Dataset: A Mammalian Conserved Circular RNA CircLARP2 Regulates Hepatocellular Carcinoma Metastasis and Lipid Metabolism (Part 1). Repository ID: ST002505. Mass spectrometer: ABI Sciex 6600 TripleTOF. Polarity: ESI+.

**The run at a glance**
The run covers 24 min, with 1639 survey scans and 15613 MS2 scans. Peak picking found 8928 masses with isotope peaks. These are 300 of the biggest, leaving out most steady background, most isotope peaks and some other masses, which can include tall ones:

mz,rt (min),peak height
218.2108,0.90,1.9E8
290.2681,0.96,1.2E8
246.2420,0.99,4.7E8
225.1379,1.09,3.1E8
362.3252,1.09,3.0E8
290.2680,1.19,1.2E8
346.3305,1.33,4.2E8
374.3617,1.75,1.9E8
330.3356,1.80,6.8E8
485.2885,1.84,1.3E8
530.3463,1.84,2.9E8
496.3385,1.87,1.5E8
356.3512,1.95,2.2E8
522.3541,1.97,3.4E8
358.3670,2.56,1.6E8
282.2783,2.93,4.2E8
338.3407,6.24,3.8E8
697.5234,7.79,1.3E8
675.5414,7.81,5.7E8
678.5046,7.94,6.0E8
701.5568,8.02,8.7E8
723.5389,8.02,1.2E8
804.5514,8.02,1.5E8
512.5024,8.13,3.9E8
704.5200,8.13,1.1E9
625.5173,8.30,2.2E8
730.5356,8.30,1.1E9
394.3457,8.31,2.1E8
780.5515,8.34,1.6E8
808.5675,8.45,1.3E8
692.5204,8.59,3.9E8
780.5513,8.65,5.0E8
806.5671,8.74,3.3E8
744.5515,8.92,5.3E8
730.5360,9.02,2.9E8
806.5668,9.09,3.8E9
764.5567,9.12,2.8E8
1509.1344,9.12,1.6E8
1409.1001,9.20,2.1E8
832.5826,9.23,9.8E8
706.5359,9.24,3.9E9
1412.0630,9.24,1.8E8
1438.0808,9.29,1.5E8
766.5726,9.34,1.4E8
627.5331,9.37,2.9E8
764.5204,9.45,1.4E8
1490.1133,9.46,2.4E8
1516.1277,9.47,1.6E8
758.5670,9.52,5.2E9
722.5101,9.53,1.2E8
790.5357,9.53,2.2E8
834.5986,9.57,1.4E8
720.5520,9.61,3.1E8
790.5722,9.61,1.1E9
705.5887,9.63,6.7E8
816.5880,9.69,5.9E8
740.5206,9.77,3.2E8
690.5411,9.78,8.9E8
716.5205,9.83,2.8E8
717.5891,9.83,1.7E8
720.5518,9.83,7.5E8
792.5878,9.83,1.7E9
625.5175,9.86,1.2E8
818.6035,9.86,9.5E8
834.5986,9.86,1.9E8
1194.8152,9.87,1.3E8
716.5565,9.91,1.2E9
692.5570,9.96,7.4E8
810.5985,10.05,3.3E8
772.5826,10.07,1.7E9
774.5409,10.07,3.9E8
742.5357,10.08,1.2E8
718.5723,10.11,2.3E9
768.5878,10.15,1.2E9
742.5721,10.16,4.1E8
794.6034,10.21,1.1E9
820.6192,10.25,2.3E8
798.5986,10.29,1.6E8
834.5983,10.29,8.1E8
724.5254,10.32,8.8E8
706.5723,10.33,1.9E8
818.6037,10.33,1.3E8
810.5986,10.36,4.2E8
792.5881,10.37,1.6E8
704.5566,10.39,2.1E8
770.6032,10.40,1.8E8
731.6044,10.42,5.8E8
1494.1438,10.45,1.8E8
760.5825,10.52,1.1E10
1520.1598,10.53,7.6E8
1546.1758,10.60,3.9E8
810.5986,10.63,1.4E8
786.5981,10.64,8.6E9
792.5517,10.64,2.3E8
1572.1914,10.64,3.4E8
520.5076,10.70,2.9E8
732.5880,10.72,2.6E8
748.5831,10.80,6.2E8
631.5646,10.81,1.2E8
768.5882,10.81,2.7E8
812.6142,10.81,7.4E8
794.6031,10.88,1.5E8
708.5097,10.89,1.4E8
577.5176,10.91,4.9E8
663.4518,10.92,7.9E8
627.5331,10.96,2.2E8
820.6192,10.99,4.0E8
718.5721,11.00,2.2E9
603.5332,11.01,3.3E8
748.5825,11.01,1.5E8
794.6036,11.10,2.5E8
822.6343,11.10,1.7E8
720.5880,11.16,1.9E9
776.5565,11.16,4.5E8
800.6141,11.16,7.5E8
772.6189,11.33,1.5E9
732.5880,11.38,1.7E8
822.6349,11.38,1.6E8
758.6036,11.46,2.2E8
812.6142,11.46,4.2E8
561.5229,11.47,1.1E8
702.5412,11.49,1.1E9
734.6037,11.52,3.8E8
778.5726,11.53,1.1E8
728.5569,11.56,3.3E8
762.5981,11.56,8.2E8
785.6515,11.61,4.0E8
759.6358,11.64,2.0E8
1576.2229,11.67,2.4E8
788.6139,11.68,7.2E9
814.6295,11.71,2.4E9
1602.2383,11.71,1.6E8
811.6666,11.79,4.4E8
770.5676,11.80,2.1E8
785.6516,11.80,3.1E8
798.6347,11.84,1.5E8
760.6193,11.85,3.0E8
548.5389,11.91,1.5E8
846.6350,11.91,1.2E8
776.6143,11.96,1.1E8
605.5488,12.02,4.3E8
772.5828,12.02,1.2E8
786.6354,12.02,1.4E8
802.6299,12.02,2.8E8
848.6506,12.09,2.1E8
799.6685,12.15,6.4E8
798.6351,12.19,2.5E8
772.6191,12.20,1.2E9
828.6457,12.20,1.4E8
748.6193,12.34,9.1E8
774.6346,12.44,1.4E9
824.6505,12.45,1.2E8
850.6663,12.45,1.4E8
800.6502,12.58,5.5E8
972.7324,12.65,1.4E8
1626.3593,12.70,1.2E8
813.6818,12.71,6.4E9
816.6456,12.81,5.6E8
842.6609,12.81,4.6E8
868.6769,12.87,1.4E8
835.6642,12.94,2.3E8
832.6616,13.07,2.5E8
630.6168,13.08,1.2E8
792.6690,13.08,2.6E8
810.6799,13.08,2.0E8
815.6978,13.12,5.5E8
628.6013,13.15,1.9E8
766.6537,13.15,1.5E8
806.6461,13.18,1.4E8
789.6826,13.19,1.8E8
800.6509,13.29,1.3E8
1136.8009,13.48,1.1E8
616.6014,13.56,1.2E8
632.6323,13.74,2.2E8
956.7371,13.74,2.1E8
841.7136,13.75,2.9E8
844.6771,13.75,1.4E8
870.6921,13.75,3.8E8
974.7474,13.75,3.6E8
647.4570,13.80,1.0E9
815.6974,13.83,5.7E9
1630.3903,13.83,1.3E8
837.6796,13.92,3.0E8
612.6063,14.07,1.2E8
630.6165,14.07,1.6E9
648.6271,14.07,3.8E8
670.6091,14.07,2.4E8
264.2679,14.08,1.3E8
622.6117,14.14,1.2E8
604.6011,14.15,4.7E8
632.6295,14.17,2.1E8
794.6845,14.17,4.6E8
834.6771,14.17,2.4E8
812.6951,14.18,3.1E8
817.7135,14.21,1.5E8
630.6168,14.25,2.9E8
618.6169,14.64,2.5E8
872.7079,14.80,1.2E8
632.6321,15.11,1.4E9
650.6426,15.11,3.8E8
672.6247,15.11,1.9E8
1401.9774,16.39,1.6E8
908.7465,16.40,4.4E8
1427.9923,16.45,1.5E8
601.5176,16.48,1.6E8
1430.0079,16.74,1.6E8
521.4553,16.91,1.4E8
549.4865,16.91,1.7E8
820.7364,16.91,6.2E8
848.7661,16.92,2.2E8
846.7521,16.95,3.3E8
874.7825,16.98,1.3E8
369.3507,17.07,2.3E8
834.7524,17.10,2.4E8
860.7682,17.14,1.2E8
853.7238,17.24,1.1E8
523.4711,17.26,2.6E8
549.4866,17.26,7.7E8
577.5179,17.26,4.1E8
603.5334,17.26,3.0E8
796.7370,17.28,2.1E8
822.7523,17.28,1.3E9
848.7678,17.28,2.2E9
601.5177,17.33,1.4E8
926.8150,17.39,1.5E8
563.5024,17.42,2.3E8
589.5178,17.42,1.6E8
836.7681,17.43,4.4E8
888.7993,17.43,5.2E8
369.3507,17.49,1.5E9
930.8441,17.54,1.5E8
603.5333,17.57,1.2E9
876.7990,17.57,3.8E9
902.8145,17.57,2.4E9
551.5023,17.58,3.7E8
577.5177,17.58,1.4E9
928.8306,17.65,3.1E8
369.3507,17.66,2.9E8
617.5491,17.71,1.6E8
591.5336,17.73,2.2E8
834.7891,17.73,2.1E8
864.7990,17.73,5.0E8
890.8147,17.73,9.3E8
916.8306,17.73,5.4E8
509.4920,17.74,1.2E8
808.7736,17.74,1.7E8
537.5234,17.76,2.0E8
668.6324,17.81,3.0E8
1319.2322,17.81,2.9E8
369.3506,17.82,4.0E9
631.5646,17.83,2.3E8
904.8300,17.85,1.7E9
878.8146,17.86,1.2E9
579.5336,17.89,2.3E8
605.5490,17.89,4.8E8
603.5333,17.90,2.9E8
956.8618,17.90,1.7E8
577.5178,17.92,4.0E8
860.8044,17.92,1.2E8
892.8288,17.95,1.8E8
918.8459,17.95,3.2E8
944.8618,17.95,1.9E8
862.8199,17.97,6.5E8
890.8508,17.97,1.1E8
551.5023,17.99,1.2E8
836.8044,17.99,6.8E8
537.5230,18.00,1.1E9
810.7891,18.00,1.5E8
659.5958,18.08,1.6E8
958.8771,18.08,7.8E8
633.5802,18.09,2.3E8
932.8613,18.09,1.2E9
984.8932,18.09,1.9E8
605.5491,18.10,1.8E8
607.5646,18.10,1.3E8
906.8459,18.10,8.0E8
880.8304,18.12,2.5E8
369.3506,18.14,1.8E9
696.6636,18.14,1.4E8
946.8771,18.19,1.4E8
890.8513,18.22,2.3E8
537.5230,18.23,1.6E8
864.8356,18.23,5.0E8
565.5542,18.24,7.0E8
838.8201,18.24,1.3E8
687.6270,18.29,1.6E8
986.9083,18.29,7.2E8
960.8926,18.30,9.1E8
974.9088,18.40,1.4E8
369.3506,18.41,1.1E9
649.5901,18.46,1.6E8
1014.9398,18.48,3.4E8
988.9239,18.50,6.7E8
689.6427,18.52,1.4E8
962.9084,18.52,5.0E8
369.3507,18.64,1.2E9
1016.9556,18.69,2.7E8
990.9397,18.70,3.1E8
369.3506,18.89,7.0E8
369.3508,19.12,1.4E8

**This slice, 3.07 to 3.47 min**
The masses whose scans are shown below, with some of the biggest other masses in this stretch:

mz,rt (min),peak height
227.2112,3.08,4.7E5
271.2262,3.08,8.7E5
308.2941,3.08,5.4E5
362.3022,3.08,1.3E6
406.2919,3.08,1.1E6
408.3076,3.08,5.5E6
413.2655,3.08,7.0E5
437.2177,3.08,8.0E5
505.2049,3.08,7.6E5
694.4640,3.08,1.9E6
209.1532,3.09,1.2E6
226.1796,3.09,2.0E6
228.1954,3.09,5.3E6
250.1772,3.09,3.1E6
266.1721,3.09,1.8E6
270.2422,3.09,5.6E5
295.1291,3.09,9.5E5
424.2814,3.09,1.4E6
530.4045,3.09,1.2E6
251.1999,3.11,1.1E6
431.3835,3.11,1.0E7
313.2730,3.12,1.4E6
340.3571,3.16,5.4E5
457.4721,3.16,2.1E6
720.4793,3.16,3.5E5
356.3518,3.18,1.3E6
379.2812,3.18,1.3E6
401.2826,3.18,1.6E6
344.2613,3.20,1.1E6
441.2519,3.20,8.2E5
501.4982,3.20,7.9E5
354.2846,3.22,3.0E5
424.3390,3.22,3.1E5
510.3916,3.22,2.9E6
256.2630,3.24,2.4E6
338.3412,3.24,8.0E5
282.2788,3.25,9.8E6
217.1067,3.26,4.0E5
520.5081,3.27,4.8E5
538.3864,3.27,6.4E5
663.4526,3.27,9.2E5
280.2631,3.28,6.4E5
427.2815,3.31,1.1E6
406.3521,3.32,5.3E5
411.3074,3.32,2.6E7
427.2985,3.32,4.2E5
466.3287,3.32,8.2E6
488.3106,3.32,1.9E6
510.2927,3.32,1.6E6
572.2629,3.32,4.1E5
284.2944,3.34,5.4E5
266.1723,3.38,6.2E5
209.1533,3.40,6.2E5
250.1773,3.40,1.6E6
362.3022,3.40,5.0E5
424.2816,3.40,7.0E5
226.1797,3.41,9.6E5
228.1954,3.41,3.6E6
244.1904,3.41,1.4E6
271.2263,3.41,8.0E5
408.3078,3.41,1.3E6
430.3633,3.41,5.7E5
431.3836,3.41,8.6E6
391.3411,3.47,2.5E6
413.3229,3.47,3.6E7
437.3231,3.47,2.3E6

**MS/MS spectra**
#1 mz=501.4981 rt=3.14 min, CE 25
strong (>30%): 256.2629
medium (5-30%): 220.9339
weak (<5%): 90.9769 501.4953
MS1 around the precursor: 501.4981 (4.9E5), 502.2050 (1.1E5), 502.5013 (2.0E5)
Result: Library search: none. Ranked ion formulas (unconfirmed): C30H65N2O3+, score 0.75. If right, neutral C30H64N2O3, [M+H]+.

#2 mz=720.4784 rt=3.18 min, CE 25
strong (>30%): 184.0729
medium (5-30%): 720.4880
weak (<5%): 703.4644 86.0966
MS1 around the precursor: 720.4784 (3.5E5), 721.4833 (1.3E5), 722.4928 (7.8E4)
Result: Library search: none. Ranked ion formulas (unconfirmed): C37H71NO10P+, score 0.51. If right, neutral C37H70NO10P, [M+H]+.

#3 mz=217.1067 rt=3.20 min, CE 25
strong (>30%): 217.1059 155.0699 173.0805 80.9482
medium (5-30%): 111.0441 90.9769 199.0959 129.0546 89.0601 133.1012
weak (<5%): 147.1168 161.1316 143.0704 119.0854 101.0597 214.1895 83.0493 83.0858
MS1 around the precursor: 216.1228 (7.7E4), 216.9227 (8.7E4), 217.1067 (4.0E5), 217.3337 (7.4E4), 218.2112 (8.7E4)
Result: C10H17O5+; most likely C10H16O5 as [M+H]+. No structure assigned. Estimated probability 0.79.
Chance of each structure:
- Lactone G (AA-DEG), O=C1CCCCC(=O)OCCOCCO1 as [M+H]+ 0.29
- bis(2-hydroxyethyl) hexanedioate, O=C(CCCCC(=O)OCCO)OCCO as [M+H-H2O]+ 0.05
- something else 0.66
Peak formulas, by exact mass:
- 83.0493 C5H7O+ (loss of C5H10O4)
- 83.0858 C6H11+ (loss of C4H6O5)
- 89.0601 C4H9O2+ (loss of C6H8O3)
- 101.0597 C5H9O2+ (loss of C5H8O3)
- 111.0441 C6H7O2+ (loss of C4H10O3)
- 119.0854 C9H11+
- 129.0546 C6H9O3+ (loss of C4H8O2)
- 143.0704 C7H11O3+ (loss of C3H6O2)
- 155.0699 C8H11O3+ (loss of C2H6O2)
- 173.0805 C8H13O4+ (loss of C2H4O)
- 199.0959 C10H15O4+ (loss of H2O)
- 217.1059 precursor

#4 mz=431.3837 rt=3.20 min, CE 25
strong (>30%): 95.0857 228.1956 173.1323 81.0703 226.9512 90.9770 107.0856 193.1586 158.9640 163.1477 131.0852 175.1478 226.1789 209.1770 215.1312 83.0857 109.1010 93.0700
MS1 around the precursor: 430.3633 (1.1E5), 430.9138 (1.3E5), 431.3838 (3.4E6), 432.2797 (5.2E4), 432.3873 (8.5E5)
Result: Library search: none. Ranked ion formulas (unconfirmed): C24H51N2O4+, score 0.51. If C24H51N2O4+: fragment formulas: 228.1956 C13H26NO2+, 193.1586 C13H21O+, 175.1478 C13H19+, 173.1323 C13H17+, 163.1477 C12H19+, 131.0852 C10H11+, 109.1010 C8H13+, 107.0856 C8H11+, 95.0857 C7H11+, 93.0700 C7H9+, 83.0857 C6H11+, 81.0703 C6H9+.

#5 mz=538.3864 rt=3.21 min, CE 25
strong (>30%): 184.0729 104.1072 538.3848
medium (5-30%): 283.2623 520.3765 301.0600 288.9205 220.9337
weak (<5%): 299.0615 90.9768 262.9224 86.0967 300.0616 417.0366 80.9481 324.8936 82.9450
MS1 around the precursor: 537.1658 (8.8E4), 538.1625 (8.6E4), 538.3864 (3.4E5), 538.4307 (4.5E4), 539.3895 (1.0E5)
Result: Fragments are those of a lysophosphatidylcholine. Mass fits LPC 19:0, C27H56NO7P, as [M+H]+.
Peak formulas, by exact mass:
- 104.1072 C5H14NO+
- 184.0729 C5H15NO4P+
- 520.3765 C27H55NO6P+ (loss of H2O)
- 538.3848 precursor

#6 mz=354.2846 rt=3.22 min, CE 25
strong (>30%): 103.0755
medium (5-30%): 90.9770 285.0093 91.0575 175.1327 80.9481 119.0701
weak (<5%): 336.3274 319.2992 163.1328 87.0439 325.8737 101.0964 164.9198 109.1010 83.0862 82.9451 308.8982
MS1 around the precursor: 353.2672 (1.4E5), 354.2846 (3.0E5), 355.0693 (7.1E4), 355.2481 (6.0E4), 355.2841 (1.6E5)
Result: Best ion formula, uncertain: C17H40NO6+. Estimated probability 0.67.
Chance of each structure for C17H36O6 [M+NH4]+:
- CCCCOCCOCCOCOCCOCCOCCCC 0.33
- something else 0.67
Peak formulas, by exact mass:
- 87.0439 C4H7O2+
- 103.0755 C5H11O2+
- 119.0701 C5H11O3+
- 163.1328 C8H19O3+ (loss of C9H21NO3)
- 175.1327 C9H19O3+

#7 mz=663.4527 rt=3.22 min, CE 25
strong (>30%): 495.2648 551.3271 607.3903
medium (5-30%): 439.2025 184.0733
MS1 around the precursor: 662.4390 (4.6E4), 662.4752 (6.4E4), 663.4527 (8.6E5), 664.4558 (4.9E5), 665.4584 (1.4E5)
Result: [M+H]+ of Tris(2,4-di-tert-butylphenyl)phosphate (C42H63O4P); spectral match. CC(C)(C)c1ccc(OP(=O)(Oc2ccc(C(C)(C)C)cc2C(C)(C)C)Oc2ccc(C(C)(C)C)cc2C(C)(C)C)c(C(C)(C)C)c1.
Peak formulas, by exact mass:
- 439.2025 C26H32O4P+
- 495.2648 C30H40O4P+ (loss of C12H24)
- 551.3271 C34H48O4P+ (loss of C8H16)
- 607.3903 C38H56O4P+ (loss of C4H8)

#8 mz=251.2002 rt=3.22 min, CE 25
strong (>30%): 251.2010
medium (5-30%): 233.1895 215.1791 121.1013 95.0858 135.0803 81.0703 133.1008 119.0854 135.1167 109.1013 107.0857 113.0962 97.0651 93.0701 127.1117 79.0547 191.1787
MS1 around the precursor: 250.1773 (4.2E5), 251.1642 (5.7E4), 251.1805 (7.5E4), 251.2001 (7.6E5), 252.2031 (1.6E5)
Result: Ion formula C16H27O2+; adduct and structure open. Estimated probability 1.00.
Peak formulas, by exact mass:
- 79.0547 C6H7+ (loss of C10H20O2)
- 81.0703 C6H9+ (loss of C10H18O2)
- 93.0701 C7H9+ (loss of C9H18O2)
- 95.0858 C7H11+ (loss of C9H16O2)
- 97.0651 C6H9O+ (loss of C10H18O)
- 107.0857 C8H11+ (loss of C8H16O2)
- 109.1013 C8H13+ (loss of C8H14O2)
- 113.0962 C7H13O+ (loss of C9H14O)
- 119.0854 C9H11+ (loss of C7H16O2)
- 121.1013 C9H13+ (loss of C7H14O2)
- 127.1117 C8H15O+ (loss of C8H12O)
- 133.1008 C10H13+ (loss of C6H14O2)
- 135.0803 C9H11O+ (loss of C7H16O)
- 135.1167 C10H15+ (loss of C6H12O2)
- 191.1787 C14H23+ (loss of C2H4O2)
- 215.1791 C16H23+ (loss of 2 H2O)
- 233.1895 C16H25O+ (loss of H2O)
- 251.2010 precursor

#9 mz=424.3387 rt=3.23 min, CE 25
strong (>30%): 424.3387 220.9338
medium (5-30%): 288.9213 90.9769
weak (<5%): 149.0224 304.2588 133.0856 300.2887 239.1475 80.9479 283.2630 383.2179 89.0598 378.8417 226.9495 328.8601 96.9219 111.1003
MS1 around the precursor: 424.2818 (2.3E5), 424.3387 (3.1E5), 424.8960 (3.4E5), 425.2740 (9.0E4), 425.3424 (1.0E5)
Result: Best ion formula, uncertain: C23H47NNaO4+. This ion alone may not settle the call.

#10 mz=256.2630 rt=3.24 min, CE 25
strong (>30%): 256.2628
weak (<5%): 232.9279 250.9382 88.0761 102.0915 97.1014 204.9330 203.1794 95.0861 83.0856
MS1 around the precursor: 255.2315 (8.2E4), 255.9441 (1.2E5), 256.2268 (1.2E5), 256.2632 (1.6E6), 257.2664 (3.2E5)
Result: Ion formula C16H34NO+; adduct and structure open. A better scan would help confirm this.

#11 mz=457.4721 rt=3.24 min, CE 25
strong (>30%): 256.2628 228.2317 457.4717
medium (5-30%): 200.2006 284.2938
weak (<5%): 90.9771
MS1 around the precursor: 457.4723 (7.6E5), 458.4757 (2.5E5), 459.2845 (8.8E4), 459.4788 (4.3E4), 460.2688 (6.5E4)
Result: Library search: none. Ranked ion formulas (unconfirmed): C28H61N2O2+, score 0.51. If right, neutral C28H60N2O2, [M+H]+. If C28H61N2O2+: assigned product ions: 256.2628 C16H34NO+, 228.2317 C14H30NO+, 200.2006 C12H26NO+.

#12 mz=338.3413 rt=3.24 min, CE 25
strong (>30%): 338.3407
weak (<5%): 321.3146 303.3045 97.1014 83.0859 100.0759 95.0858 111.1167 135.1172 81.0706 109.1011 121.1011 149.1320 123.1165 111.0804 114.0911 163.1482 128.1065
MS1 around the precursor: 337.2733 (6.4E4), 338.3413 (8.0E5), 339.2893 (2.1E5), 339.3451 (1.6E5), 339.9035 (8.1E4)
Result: Ion formula C22H44NO+; adduct and structure open. Estimated probability 1.00. Likely class: Fatty Acyls.
Peak formulas, by exact mass:
- 81.0706 C6H9+
- 83.0859 C6H11+
- 95.0858 C7H11+
- 97.1014 C7H13+
- 100.0759 C5H10NO+
- 109.1011 C8H13+
- 111.0804 C7H11O+
- 111.1167 C8H15+
- 114.0911 C6H12NO+
- 121.1011 C9H13+
- 123.1165 C9H15+
- 128.1065 C7H14NO+
- 135.1172 C10H15+
- 149.1320 C11H17+
- 163.1482 C12H19+
- 303.3045 C22H39+ (loss of H2O + NH3)
- 321.3146 C22H41O+ (loss of NH3)
- 338.3407 precursor

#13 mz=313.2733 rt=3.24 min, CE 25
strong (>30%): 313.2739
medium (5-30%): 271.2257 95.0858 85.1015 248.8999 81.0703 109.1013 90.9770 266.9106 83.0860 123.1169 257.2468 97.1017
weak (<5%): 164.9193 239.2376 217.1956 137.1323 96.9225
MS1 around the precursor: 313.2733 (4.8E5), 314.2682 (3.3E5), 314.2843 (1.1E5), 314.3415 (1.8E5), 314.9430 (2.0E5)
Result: Ion formula C19H37O3+; adduct and structure open. Estimated probability 1.00.
Peak formulas, by exact mass:
- 81.0703 C6H9+
- 83.0860 C6H11+
- 85.1015 C6H13+
- 95.0858 C7H11+
- 97.1017 C7H13+
- 109.1013 C8H13+
- 123.1169 C9H15+ (loss of C10H22O3)
- 137.1323 C10H17+ (loss of C9H20O3)
- 217.1956 C16H25+
- 239.2376 C16H31O+ (loss of C3H6O2)
- 257.2468 C16H33O2+ (loss of C3H4O)
- 313.2739 precursor

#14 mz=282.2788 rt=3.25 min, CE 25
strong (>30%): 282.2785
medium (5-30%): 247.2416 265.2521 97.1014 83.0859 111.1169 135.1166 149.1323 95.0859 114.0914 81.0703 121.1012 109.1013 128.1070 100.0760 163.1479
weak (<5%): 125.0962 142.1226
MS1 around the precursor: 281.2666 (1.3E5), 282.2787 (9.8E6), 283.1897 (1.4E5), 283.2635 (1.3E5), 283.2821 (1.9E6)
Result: Tentatively the lipid FA 18:1 amide (C18H35NO, [M+H]+). Estimated probability 0.63.
Peak formulas, by exact mass:
- 81.0703 C6H9+
- 83.0859 C6H11+ (loss of C12H25NO)
- 95.0859 C7H11+ (loss of C11H25NO)
- 97.1014 C7H13+ (loss of C11H23NO)
- 100.0760 C5H10NO+ (loss of C13H26)
- 109.1013 C8H13+ (loss of C10H23NO)
- 111.1169 C8H15+ (loss of C10H21NO)
- 114.0914 C6H12NO+ (loss of C12H24)
- 121.1012 C9H13+
- 125.0962 C8H13O+ (loss of C10H23N)
- 128.1070 C7H14NO+ (loss of C11H22)
- 135.1166 C10H15+
- 142.1226 C8H16NO+ (loss of C10H20)
- 149.1323 C11H17+
- 247.2416 C18H31+ (loss of H2O + NH3)
- 265.2521 C18H33O+ (loss of NH3)
- 282.2785 precursor

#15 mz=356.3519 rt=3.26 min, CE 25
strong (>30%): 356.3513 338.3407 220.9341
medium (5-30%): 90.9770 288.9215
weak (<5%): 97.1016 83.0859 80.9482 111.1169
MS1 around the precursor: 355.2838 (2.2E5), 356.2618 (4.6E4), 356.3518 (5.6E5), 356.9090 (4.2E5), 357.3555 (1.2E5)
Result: Best ion formula, uncertain: C22H46NO2+.

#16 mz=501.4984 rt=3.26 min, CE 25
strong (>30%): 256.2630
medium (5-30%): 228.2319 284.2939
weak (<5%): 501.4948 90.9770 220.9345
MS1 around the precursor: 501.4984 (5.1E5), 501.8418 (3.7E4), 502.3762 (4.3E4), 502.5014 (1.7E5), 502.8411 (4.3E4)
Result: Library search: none. Ranked ion formulas (unconfirmed): C30H65N2O3+, score 0.59. If right, neutral C30H64N2O3, [M+H]+. If C30H65N2O3+: assigned ions: 256.2630 C16H34NO+, 228.2319 C14H30NO+.

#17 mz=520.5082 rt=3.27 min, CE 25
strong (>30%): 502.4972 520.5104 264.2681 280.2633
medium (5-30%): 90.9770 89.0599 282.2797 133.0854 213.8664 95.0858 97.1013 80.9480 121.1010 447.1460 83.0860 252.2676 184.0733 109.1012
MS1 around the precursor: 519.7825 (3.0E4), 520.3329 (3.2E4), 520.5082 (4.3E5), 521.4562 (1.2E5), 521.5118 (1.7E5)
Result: Fragments are those of a ceramide. Mass fits Cer 18:1;O2/16:0, C34H67NO3, as [M+H-H2O]+.
Peak formulas, by exact mass:
- 83.0860 C6H11+
- 95.0858 C7H11+
- 97.1013 C7H13+
- 109.1012 C8H13+
- 121.1010 C9H13+
- 264.2681 C18H34N+
- 280.2633 C18H34NO+
- 282.2797 C18H36NO+
- 502.4972 C34H64NO+ (loss of H2O)
- 520.5104 precursor

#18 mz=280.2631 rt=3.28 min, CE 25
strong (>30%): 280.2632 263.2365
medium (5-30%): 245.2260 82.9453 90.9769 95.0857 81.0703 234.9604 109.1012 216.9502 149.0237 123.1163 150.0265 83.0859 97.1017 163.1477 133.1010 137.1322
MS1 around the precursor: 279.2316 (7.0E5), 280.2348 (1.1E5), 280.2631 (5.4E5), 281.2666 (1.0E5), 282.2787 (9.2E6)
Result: Ion formula C18H34NO+; adduct and structure open. Estimated probability 0.95.
Peak formulas, by exact mass:
- 81.0703 C6H9+ (loss of C12H25NO)
- 83.0859 C6H11+ (loss of C12H23NO)
- 95.0857 C7H11+ (loss of C11H23NO)
- 97.1017 C7H13+ (loss of C11H21NO)
- 109.1012 C8H13+ (loss of C10H21NO)
- 123.1163 C9H15+ (loss of C9H19NO)
- 133.1010 C10H13+
- 137.1322 C10H17+ (loss of C8H17NO)
- 163.1477 C12H19+ (loss of C6H15NO)
- 245.2260 C18H29+ (loss of H2O + NH3)
- 263.2365 C18H31O+ (loss of NH3)
- 280.2632 precursor

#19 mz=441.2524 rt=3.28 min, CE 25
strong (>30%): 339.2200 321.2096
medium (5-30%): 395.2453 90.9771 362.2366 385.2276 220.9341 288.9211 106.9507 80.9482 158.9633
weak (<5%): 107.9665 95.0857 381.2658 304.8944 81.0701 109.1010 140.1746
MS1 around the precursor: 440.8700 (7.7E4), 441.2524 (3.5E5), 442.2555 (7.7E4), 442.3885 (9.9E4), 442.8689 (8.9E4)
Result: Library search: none. Ranked ion formulas (unconfirmed): C29H33N2O2+, score 0.77. If right, neutral C29H32N2O2, [M+H]+. If C29H33N2O2+: peaks explained: 385.2276 C26H29N2O+, 95.0857 C7H11+.

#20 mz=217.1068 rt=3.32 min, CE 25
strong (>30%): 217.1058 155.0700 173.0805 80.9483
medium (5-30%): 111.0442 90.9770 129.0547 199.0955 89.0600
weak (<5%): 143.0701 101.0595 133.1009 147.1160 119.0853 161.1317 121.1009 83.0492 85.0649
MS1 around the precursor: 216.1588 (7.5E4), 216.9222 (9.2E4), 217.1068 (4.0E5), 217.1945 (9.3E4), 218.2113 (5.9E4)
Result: C10H17O5+; most likely C10H16O5 as [M+H]+. No structure assigned. Estimated probability 0.79.
Chance of each structure:
- Lactone G (AA-DEG), O=C1CCCCC(=O)OCCOCCO1 as [M+H]+ 0.29
- bis(2-hydroxyethyl) hexanedioate, O=C(CCCCC(=O)OCCO)OCCO as [M+H-H2O]+ 0.05
- something else 0.66
Peak formulas, by exact mass:
- 83.0492 C5H7O+ (loss of C5H10O4)
- 85.0649 C5H9O+ (loss of C5H8O4)
- 89.0600 C4H9O2+ (loss of C6H8O3)
- 101.0595 C5H9O2+ (loss of C5H8O3)
- 111.0442 C6H7O2+ (loss of C4H10O3)
- 119.0853 C9H11+
- 121.1009 C9H13+ (loss of CH4O5)
- 129.0547 C6H9O3+ (loss of C4H8O2)
- 143.0701 C7H11O3+ (loss of C3H6O2)
- 155.0700 C8H11O3+ (loss of C2H6O2)
- 173.0805 C8H13O4+ (loss of C2H4O)
- 217.1058 precursor

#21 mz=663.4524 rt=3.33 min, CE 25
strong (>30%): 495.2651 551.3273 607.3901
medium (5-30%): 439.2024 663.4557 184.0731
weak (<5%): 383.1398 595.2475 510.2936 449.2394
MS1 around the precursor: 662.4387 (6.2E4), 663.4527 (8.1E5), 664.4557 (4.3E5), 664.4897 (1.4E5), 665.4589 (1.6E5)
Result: Tris(2,4-di-tert-butylphenyl)phosphate, C42H63O4P, [M+H]+, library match (level 2). SMILES CC(C)(C)c1ccc(OP(=O)(Oc2ccc(C(C)(C)C)cc2C(C)(C)C)Oc2ccc(C(C)(C)C)cc2C(C)(C)C)c(C(C)(C)C)c1. (Organic acids and derivatives / Organic phosphoric acids and derivatives).
Peak formulas, by exact mass:
- 383.1398 C22H24O4P+
- 439.2024 C26H32O4P+
- 495.2651 C30H40O4P+ (loss of C12H24)
- 551.3273 C34H48O4P+ (loss of C8H16)
- 607.3901 C38H56O4P+ (loss of C4H8)
- 663.4557 precursor

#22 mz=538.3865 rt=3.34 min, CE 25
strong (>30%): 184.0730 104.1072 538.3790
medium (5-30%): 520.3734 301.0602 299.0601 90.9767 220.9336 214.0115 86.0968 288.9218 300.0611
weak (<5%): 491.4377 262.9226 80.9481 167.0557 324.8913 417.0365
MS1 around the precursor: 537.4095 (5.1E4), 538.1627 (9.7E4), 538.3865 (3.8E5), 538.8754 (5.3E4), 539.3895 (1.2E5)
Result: [M+H]+ of LPC 19:0, C27H56NO7P (rule-based lipid annotation).
Peak formulas, by exact mass:
- 86.0968 C5H12N+
- 104.1072 C5H14NO+
- 184.0730 C5H15NO4P+
- 214.0115 C4H9NO7P+

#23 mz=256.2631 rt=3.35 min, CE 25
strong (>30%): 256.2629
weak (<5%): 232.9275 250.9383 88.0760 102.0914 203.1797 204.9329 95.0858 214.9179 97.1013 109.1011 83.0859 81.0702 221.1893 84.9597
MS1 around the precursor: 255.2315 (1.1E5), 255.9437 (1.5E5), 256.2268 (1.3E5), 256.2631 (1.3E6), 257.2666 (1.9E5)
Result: Ion formula C16H34NO+; adduct and structure open. A better scan would help confirm this.

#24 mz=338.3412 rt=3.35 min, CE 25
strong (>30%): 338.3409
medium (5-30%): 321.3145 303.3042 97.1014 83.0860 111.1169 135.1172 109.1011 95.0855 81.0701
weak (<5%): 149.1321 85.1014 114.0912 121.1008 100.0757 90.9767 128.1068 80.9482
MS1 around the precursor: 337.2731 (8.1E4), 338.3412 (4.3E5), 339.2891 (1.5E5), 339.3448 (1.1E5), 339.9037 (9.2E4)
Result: Ion formula C22H44NO+; adduct and structure open. Estimated probability 1.00. Likely class: Fatty Acyls.
Peak formulas, by exact mass:
- 81.0701 C6H9+
- 83.0860 C6H11+
- 85.1014 C6H13+
- 95.0855 C7H11+
- 97.1014 C7H13+
- 100.0757 C5H10NO+
- 109.1011 C8H13+
- 111.1169 C8H15+
- 114.0912 C6H12NO+
- 121.1008 C9H13+
- 128.1068 C7H14NO+
- 135.1172 C10H15+
- 149.1321 C11H17+
- 303.3042 C22H39+ (loss of H2O + NH3)
- 321.3145 C22H41O+ (loss of NH3)
- 338.3409 precursor

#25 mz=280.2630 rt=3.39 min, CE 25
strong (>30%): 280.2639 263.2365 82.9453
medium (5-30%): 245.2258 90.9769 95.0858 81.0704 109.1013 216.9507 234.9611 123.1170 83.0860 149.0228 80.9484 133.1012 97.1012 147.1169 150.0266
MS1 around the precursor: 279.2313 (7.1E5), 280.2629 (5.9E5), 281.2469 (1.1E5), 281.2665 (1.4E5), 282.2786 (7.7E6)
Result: Tentatively the lipid FA 18:2 amide (C18H33NO, [M+H]+). Estimated probability 0.68.
Peak formulas, by exact mass:
- 81.0704 C6H9+ (loss of C12H25NO)
- 83.0860 C6H11+ (loss of C12H23NO)
- 95.0858 C7H11+ (loss of C11H23NO)
- 97.1012 C7H13+ (loss of C11H21NO)
- 109.1013 C8H13+ (loss of C10H21NO)
- 123.1170 C9H15+ (loss of C9H19NO)
- 133.1012 C10H13+
- 147.1169 C11H15+
- 245.2258 C18H29+ (loss of H2O + NH3)
- 263.2365 C18H31O+ (loss of NH3)
- 280.2639 precursor

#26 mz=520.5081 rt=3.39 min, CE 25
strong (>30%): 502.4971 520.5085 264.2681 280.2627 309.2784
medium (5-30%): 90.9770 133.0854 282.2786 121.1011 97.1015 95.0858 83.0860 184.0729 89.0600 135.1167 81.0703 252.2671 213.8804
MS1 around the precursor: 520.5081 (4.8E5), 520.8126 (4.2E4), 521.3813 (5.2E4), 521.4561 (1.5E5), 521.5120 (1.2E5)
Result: [M+H-H2O]+ of Cer 18:1;O2/16:0, C34H67NO3 (rule-based lipid annotation). Double-bond positions are not determined.
Peak formulas, by exact mass:
- 81.0703 C6H9+
- 83.0860 C6H11+
- 95.0858 C7H11+
- 97.1015 C7H13+
- 121.1011 C9H13+
- 135.1167 C10H15+
- 264.2681 C18H34N+
- 280.2627 C18H34NO+
- 282.2786 C18H36NO+
- 309.2784 C20H37O2+
- 502.4971 C34H64NO+ (loss of H2O)
- 520.5085 precursor

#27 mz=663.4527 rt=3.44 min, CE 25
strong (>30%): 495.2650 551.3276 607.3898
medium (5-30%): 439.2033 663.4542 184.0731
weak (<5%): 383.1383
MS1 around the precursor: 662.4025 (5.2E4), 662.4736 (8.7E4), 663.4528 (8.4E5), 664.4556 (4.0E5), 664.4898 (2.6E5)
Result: [M+H]+ of Tris(2,4-di-tert-butylphenyl)phosphate (C42H63O4P); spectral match. CC(C)(C)c1ccc(OP(=O)(Oc2ccc(C(C)(C)C)cc2C(C)(C)C)Oc2ccc(C(C)(C)C)cc2C(C)(C)C)c(C(C)(C)C)c1 No standard was run, so an isomer is possible. (Organic phosphoric acids and derivatives).
Peak formulas, by exact mass:
- 439.2033 C26H32O4P+
- 495.2650 C30H40O4P+ (loss of C12H24)
- 551.3276 C34H48O4P+ (loss of C8H16)
- 607.3898 C38H56O4P+ (loss of C4H8)
- 663.4542 precursor

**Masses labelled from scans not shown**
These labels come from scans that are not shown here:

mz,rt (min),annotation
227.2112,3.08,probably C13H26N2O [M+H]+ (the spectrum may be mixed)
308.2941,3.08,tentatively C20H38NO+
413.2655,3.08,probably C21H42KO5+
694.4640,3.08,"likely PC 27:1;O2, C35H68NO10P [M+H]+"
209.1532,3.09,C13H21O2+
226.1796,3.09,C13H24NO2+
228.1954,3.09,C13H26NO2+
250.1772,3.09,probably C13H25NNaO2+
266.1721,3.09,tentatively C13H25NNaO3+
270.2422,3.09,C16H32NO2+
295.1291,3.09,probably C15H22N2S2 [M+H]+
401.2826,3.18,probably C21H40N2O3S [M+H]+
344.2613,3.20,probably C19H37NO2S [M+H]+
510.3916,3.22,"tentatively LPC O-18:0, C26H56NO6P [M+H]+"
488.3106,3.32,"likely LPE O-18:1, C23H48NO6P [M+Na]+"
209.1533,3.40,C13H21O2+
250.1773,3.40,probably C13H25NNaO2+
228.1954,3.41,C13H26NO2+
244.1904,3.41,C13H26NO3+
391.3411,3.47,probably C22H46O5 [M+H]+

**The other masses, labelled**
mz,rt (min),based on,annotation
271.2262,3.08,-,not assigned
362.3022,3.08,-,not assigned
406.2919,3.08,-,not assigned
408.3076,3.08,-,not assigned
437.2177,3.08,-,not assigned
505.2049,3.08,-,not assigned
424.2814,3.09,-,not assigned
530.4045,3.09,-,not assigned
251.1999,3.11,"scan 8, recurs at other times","C16H27O2+ (perhaps background, or a peak's tail)"
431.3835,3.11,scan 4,not assigned
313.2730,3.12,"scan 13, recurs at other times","C19H37O3+ (perhaps background, or a peak's tail)"
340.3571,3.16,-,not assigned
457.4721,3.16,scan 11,not assigned
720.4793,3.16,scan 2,not assigned
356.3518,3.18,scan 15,tentatively C22H46NO2+
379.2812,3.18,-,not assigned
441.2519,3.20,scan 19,not assigned
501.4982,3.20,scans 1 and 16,not assigned
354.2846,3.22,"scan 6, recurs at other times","tentatively C17H40NO6+ (perhaps background, or a peak's tail)"
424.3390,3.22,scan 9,tentatively C23H47NNaO4+
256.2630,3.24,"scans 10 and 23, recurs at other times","probably C16H34NO+ (perhaps background, or a peak's tail)"
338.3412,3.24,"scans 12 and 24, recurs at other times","C22H44NO+ (perhaps background, or a peak's tail)"
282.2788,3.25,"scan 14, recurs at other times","tentatively FA 18:1 amide, C18H35NO [M+H]+, usually a lab contaminant (perhaps background, or a peak's tail)"
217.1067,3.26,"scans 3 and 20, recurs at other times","probably C10H16O5 [M+H]+ (perhaps background, or a peak's tail)"
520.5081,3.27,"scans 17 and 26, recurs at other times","Cer 18:1;O2/16:0, C34H67NO3 [M+H-H2O]+ (perhaps background, or a peak's tail)"
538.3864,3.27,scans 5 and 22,"LPC 19:0, C27H56NO7P [M+H]+"
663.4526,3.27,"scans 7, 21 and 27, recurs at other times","putatively Tris(2,4-di-tert-butylphenyl)phosphate, C42H63O4P [M+H]+, usually a lab contaminant (perhaps background, or a peak's tail)"
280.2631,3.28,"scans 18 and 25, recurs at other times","tentatively FA 18:2 amide, C18H33NO [M+H]+ (perhaps background, or a peak's tail)"
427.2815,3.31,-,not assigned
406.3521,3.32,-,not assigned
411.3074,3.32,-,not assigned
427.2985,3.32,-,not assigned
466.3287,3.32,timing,probably [M+H]+ of the molecule that gives 488.3106 (likely LPE O-18:1)
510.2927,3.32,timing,probably [M+2Na-H]+ of the molecule that gives 488.3106 (likely LPE O-18:1)
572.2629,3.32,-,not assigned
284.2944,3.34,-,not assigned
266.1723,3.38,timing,probably [M+Na]+ of the molecule that gives 244.1904 (C13H25NO3)
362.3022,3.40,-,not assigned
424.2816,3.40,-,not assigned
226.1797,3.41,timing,probably [M+H-H2O]+ of the molecule that gives 244.1904 (C13H25NO3)
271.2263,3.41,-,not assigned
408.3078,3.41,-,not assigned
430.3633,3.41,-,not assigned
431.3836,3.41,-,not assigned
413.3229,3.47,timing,probably [M+Na]+ of the molecule that gives 391.3411 (C22H46O5)
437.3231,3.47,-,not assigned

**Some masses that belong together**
- At 3.32 min, 3 masses probably come from one molecule, likely LPE O-18:1 (C23H48NO6P): 488.3106 [M+Na]+, 466.3287 [M+H]+ and 510.2927 [M+2Na-H]+.
- At 3.41 min, 3 masses probably come from one molecule, C13H25NO3: 244.1904 [M+H]+, 266.1723 [M+Na]+ and 226.1797 [M+H-H2O]+.
- At 3.47 min, 2 masses probably come from one molecule, C22H46O5: 391.3411 [M+H]+ and 413.3229 [M+Na]+.